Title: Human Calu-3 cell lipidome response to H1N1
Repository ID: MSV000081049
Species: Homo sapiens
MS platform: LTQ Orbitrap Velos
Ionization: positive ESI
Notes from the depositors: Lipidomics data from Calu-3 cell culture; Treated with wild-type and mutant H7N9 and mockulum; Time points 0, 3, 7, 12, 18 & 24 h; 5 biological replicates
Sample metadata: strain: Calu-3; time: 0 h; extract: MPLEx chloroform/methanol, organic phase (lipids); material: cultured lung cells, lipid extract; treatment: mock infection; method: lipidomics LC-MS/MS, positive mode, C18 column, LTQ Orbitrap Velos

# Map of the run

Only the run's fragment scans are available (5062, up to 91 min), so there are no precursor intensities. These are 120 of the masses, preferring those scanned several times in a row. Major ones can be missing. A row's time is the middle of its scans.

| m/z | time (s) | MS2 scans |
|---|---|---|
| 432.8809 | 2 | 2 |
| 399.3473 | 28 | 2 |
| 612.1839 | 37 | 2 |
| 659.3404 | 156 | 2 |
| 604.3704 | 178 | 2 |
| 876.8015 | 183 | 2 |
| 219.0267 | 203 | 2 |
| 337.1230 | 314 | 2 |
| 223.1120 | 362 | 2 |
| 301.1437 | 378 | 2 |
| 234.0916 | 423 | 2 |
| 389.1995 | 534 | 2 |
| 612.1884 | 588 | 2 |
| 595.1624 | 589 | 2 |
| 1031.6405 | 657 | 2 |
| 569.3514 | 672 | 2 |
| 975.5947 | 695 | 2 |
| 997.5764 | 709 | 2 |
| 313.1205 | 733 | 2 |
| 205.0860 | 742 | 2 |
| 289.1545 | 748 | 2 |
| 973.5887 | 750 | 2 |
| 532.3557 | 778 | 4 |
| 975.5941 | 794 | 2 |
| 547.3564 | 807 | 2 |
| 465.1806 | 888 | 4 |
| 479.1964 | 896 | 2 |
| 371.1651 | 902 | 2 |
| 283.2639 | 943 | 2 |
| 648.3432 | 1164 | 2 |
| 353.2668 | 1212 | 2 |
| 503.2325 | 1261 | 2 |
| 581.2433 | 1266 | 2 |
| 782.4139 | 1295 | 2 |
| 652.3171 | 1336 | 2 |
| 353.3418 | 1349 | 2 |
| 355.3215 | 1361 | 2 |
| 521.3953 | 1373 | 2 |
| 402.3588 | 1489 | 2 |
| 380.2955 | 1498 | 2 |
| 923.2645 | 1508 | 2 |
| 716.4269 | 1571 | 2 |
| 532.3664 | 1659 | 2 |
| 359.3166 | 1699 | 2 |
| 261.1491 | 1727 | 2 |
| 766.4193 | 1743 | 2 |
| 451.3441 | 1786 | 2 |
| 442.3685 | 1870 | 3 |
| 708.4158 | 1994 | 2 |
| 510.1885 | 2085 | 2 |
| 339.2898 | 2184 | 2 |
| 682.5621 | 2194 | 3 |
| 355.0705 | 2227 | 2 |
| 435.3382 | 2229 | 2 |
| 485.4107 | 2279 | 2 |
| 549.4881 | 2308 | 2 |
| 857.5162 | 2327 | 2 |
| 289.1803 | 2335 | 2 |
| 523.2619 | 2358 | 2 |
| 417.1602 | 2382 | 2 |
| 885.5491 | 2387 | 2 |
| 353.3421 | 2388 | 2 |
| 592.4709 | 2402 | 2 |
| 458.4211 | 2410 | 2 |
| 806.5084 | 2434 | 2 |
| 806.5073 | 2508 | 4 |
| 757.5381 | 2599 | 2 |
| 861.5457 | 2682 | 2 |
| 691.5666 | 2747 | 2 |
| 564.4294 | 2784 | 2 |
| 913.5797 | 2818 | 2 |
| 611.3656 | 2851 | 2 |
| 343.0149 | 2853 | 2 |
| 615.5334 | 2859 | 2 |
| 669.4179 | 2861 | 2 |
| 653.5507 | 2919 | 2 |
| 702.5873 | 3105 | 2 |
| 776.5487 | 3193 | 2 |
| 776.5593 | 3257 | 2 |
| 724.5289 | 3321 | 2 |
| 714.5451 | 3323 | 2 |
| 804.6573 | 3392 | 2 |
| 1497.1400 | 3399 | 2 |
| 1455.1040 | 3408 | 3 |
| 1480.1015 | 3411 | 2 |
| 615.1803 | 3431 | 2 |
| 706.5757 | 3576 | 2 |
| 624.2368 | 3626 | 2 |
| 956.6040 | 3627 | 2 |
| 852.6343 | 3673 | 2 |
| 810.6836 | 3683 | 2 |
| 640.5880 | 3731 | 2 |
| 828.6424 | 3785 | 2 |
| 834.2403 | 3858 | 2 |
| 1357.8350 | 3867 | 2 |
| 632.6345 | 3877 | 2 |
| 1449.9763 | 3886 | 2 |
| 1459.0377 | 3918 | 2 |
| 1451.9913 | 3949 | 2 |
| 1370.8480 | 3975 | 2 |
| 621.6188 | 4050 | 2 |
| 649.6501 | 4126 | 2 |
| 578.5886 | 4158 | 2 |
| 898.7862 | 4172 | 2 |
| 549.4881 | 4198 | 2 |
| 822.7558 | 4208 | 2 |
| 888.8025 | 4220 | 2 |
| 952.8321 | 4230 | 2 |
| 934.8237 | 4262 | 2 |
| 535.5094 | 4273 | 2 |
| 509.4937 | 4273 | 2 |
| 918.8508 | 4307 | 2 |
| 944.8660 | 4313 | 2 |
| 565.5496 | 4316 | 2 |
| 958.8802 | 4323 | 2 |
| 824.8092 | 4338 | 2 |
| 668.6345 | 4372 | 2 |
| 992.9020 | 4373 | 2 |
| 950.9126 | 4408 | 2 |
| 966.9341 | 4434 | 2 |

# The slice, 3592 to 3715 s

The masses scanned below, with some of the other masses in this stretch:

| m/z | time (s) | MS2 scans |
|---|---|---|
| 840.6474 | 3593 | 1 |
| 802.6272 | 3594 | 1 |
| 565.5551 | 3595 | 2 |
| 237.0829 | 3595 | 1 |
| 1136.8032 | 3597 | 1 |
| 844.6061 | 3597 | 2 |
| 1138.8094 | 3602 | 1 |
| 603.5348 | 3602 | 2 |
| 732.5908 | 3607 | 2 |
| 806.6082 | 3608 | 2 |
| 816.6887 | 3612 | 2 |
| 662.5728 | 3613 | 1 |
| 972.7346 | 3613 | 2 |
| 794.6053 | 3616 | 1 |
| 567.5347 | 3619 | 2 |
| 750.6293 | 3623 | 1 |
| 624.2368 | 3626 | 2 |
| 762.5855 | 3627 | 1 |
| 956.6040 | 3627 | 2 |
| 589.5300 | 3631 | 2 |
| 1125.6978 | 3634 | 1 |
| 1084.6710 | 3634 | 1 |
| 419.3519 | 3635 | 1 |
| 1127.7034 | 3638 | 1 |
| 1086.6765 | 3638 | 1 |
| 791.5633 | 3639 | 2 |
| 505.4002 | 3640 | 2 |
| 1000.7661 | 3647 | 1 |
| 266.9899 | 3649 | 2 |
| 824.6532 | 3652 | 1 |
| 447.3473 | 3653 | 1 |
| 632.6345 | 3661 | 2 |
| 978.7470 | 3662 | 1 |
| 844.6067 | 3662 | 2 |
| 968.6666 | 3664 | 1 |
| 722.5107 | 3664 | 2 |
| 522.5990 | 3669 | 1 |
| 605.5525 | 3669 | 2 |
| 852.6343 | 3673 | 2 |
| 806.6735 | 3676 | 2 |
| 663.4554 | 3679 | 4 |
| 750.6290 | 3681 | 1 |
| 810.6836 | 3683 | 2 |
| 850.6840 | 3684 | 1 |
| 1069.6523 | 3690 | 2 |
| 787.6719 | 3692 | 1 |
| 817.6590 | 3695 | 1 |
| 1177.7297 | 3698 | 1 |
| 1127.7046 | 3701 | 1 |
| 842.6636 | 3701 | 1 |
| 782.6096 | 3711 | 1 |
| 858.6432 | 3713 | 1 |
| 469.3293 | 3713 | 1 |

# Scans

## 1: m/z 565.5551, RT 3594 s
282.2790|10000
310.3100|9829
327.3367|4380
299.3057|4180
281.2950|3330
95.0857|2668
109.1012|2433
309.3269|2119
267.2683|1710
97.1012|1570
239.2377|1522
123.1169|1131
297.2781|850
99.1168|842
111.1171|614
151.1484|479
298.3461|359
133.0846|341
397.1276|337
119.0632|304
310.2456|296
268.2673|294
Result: Low-mass fragments fit 123.1169 C9H15+, 111.1171 C8H15+, 109.1012 C8H13+, 99.1168 C7H15+, 97.1012 C7H13+, 95.0857 C7H11+.

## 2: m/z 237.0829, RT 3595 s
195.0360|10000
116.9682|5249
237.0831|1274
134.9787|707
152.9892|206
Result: Likely inorganic or metal-containing ion. Confidence 0.93.

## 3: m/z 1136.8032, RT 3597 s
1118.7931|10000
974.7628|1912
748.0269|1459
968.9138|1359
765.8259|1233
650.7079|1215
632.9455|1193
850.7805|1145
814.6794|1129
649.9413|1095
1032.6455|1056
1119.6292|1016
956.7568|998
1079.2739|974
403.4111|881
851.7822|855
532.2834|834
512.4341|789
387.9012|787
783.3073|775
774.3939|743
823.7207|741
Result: Tentative composition C60H114NO18+. Confidence 0.58.
Peak assignments: 814.6794 = C47H92NO9+; 850.7805 = C57H102O4+•; 851.7822 = C57H103O4+; 956.7568 = C58H102NO9+; 1118.7931 = C60H112NO17+ (H2O lost)

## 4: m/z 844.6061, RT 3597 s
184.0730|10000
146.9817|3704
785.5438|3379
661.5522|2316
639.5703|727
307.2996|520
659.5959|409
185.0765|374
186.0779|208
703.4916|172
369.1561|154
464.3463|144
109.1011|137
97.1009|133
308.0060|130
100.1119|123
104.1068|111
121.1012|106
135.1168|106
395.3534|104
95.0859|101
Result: Tentative composition C46H87NO10P+. Confidence 0.66.
Peak assignments: 184.0730 = C5H15NO4P+; 307.2996 = C21H39O+; 639.5703 = C43H75O3+; 659.5959 = C43H79O4+ (C3H8NO6P lost); 661.5522 = C38H78O6P+ (C8H9NO4 lost)

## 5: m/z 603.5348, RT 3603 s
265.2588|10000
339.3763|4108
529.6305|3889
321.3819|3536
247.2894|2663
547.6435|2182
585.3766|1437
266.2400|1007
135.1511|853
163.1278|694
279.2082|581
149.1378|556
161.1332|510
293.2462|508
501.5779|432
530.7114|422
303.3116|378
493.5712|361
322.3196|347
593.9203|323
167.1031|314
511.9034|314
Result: The ion is C39H71O4+. A better scan would help confirm this.

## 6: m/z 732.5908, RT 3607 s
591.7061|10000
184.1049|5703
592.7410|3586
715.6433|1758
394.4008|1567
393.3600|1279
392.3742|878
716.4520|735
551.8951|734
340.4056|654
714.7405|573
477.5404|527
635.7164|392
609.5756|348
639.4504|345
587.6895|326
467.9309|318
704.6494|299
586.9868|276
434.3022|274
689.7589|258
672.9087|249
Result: Tentative composition C41H83NO7P+. Much of the strong signal is not assigned to this ion.

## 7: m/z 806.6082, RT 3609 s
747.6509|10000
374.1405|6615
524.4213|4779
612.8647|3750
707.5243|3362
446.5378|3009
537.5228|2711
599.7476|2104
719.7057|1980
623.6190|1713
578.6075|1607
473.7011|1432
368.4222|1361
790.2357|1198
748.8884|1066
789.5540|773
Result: The ion is C47H85NO7P+. A better scan would help confirm this.

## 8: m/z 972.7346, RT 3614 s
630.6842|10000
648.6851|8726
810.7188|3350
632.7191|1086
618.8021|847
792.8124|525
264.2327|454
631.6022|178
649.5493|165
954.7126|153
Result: The ion is C54H102NO13+. A better scan would help confirm this.

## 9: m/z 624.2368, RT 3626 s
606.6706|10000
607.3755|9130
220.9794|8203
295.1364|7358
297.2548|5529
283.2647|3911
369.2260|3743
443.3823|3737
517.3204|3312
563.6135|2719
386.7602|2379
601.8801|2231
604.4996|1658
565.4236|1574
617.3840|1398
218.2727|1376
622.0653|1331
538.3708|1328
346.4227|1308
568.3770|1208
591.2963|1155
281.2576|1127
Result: Likely siloxane background ion. A better scan would help confirm this. Confidence 0.93.

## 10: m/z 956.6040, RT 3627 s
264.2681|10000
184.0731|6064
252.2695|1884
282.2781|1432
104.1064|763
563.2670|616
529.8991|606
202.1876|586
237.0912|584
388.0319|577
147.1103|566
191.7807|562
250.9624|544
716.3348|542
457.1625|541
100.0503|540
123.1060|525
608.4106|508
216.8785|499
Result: Low-mass fragments fit 104.1064 C5H14NO+, 100.0503 C3H6N3O+.

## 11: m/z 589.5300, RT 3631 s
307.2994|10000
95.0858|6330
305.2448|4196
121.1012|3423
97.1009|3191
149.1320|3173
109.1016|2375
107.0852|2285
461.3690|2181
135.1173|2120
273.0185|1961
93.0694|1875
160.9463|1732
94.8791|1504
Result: Low-mass fragments fit 149.1320 C11H17+, 135.1173 C10H15+, 121.1012 C9H13+, 109.1016 C8H13+, 107.0852 C8H11+, 97.1009 C7H13+, 95.0858 C7H11+, 93.0694 C7H9+.

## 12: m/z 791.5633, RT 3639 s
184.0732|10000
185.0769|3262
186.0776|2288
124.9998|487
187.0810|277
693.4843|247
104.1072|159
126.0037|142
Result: Likely the lipid PC 34:2;O2 (C42H80NO10P, [M+H]+). What was isolated is the M+1 isotope of that ion. Confidence 0.81.

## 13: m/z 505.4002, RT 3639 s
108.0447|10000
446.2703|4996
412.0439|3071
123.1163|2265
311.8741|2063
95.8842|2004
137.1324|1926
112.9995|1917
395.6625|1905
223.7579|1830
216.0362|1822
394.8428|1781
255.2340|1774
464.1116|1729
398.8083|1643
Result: Tentative composition C30H53N2O4+. A better scan would help confirm this.

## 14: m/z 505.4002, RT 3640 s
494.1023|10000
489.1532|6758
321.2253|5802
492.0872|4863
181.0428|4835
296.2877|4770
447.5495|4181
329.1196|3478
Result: Tentative composition C30H53N2O4+. A better scan would help confirm this.

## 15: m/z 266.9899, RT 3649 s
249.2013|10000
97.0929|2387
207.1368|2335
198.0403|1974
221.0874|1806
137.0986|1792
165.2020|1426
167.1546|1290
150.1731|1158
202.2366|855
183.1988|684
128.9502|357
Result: Likely inorganic or metal-containing ion. A better scan would help confirm this. Confidence 0.78.

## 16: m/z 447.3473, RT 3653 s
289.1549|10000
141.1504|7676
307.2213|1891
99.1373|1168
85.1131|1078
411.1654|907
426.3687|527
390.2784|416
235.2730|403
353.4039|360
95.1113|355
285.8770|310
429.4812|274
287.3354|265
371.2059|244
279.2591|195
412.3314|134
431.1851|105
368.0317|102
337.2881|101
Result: Tentative composition C28H47O4+. Much of the strong signal is not assigned to this ion.

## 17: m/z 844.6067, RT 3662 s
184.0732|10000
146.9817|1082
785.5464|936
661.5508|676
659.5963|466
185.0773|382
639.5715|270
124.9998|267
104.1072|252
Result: Tentative composition C46H87NO10P+. Confidence 0.66.
Peak assignments: 184.0732 = C5H15NO4P+; 659.5963 = C43H79O4+ (C3H8NO6P lost)

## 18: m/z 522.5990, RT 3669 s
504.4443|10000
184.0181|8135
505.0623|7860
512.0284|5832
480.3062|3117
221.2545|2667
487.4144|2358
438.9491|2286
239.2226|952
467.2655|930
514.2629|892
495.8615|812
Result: Tentative composition C36H76N+. Much of the strong signal is not assigned to this ion.

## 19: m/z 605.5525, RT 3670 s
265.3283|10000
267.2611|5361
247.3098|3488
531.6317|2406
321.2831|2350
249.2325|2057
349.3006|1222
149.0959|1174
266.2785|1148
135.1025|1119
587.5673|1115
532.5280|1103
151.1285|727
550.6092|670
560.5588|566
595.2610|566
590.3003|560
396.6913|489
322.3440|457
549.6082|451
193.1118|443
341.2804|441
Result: The ion is C39H73O4+. A better scan would help confirm this.

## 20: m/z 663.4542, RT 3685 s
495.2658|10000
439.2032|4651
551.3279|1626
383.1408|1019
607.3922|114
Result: C42H63O4P, seen as [M+H]+. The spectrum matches Tris(2,4-di-tert-butylphenyl)phosphate, CC(C)(C)c1ccc(OP(=O)(Oc2ccc(C(C)(C)C)cc2C(C)(C)C)Oc2ccc(C(C)(C)C)cc2C(C)(C)C)c(C(C)(C)C)c1 (MSI level 2).
Peak assignments: 383.1408 = C22H24O4P+; 439.2032 = C26H32O4P+; 495.2658 = C30H40O4P+ (C12H24 lost); 551.3279 = C34H48O4P+ (C8H16 lost); 607.3922 = C38H56O4P+ (C4H8 lost)

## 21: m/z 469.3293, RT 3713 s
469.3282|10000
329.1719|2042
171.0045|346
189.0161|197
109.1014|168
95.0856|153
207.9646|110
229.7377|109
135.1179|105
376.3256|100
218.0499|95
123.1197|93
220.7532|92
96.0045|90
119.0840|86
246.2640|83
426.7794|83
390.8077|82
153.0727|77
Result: Tentative composition C28H46NaO4+. Confidence 0.87. Likely class: Benzene and substituted derivatives.
Structure candidates for C28H46O4 [M+Na]+, most likely first: bis(3-ethyl-2-methylheptan-2-yl) benzene-1,2-dicarboxylate, CCCCC(CC)C(C)(C)OC(=O)c1ccccc1C(=O)OC(C)(C)C(CC)CCCC (16%); Didecyl phthalate, CCCCCCCCCCOC(=O)c1ccccc1C(=O)OCCCCCCCCCC (6%); bis(5-methyl-2-propan-2-ylhexyl) benzene-1,2-dicarboxylate, CC(C)CCC(COC(=O)c1ccccc1C(=O)OCC(CCC(C)C)C(C)C)C(C)C (4%); bis(2-propylheptyl) benzene-1,2-dicarboxylate, CCCCCC(CCC)COC(=O)c1ccccc1C(=O)OCC(CCC)CCCCC (4%); none of these (70%)
Peak assignments: 95.0856 = C7H11+; 109.1014 = C8H13+; 135.1179 = C10H15+; 189.0161 = C8H6NaO4+; 329.1719 = C18H26NaO4+ (C10H20 lost); 469.3282 = C28H46NaO4+ (precursor)

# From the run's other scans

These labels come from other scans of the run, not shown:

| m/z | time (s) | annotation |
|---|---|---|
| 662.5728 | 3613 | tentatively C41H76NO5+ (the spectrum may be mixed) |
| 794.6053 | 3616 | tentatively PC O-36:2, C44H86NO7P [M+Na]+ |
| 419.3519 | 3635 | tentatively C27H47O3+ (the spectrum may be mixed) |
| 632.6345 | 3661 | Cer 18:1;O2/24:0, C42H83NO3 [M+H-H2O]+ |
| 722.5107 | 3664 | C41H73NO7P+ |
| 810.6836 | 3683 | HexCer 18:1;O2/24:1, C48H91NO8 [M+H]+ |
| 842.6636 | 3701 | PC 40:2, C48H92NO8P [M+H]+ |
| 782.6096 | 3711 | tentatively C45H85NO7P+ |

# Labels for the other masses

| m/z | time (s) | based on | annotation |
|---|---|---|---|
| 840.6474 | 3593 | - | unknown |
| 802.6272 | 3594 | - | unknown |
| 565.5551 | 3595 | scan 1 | unknown |
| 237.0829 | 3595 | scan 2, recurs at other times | probably an inorganic or metal-containing ion (perhaps background, or a peak's tail) |
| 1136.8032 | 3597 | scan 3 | tentatively C60H114NO18+ |
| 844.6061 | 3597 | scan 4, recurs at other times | tentatively C46H87NO10P+ (perhaps background, or a peak's tail) |
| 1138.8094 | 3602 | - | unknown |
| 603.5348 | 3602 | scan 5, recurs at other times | probably C39H71O4+ (perhaps background, or a peak's tail) |
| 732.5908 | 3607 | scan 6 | tentatively C41H83NO7P+ (the spectrum may be mixed) |
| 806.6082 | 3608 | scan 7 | probably C47H85NO7P+ |
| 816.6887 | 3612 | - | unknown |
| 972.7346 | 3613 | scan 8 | probably C54H102NO13+ |
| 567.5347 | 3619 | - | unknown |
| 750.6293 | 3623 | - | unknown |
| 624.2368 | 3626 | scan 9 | probably a siloxane background ion |
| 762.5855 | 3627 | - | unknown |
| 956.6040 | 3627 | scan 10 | unknown |
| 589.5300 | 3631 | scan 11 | unknown |
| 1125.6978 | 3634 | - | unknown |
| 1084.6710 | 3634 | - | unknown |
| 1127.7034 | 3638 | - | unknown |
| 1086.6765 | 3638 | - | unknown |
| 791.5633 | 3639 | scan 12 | perhaps an isotope peak of C42H81NO10P+ |
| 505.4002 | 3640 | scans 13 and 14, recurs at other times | tentatively C30H53N2O4+ (perhaps background, or a peak's tail) |
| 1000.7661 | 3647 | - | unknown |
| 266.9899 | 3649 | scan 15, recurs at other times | probably an inorganic or metal-containing ion (perhaps background, or a peak's tail) |
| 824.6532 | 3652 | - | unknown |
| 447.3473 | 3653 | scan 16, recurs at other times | tentatively C28H47O4+ (the spectrum may be mixed) (perhaps background, or a peak's tail) |
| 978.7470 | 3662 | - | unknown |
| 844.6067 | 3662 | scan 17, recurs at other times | tentatively C46H87NO10P+ (perhaps background, or a peak's tail) |
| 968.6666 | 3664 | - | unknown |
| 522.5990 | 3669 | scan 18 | tentatively C36H76N+ (the spectrum may be mixed) |
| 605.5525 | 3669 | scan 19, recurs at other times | probably C39H73O4+ (perhaps background, or a peak's tail) |
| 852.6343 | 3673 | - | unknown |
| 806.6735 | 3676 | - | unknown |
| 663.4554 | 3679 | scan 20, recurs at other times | putatively Tris(2,4-di-tert-butylphenyl)phosphate, C42H63O4P [M+H]+, usually a lab contaminant (perhaps background, or a peak's tail) |
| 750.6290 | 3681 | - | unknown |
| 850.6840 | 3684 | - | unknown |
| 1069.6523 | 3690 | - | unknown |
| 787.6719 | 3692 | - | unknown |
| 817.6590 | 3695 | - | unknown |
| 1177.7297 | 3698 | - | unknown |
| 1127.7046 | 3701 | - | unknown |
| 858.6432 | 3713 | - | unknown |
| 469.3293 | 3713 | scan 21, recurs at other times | tentatively C28H46NaO4+ (perhaps background, or a peak's tail) |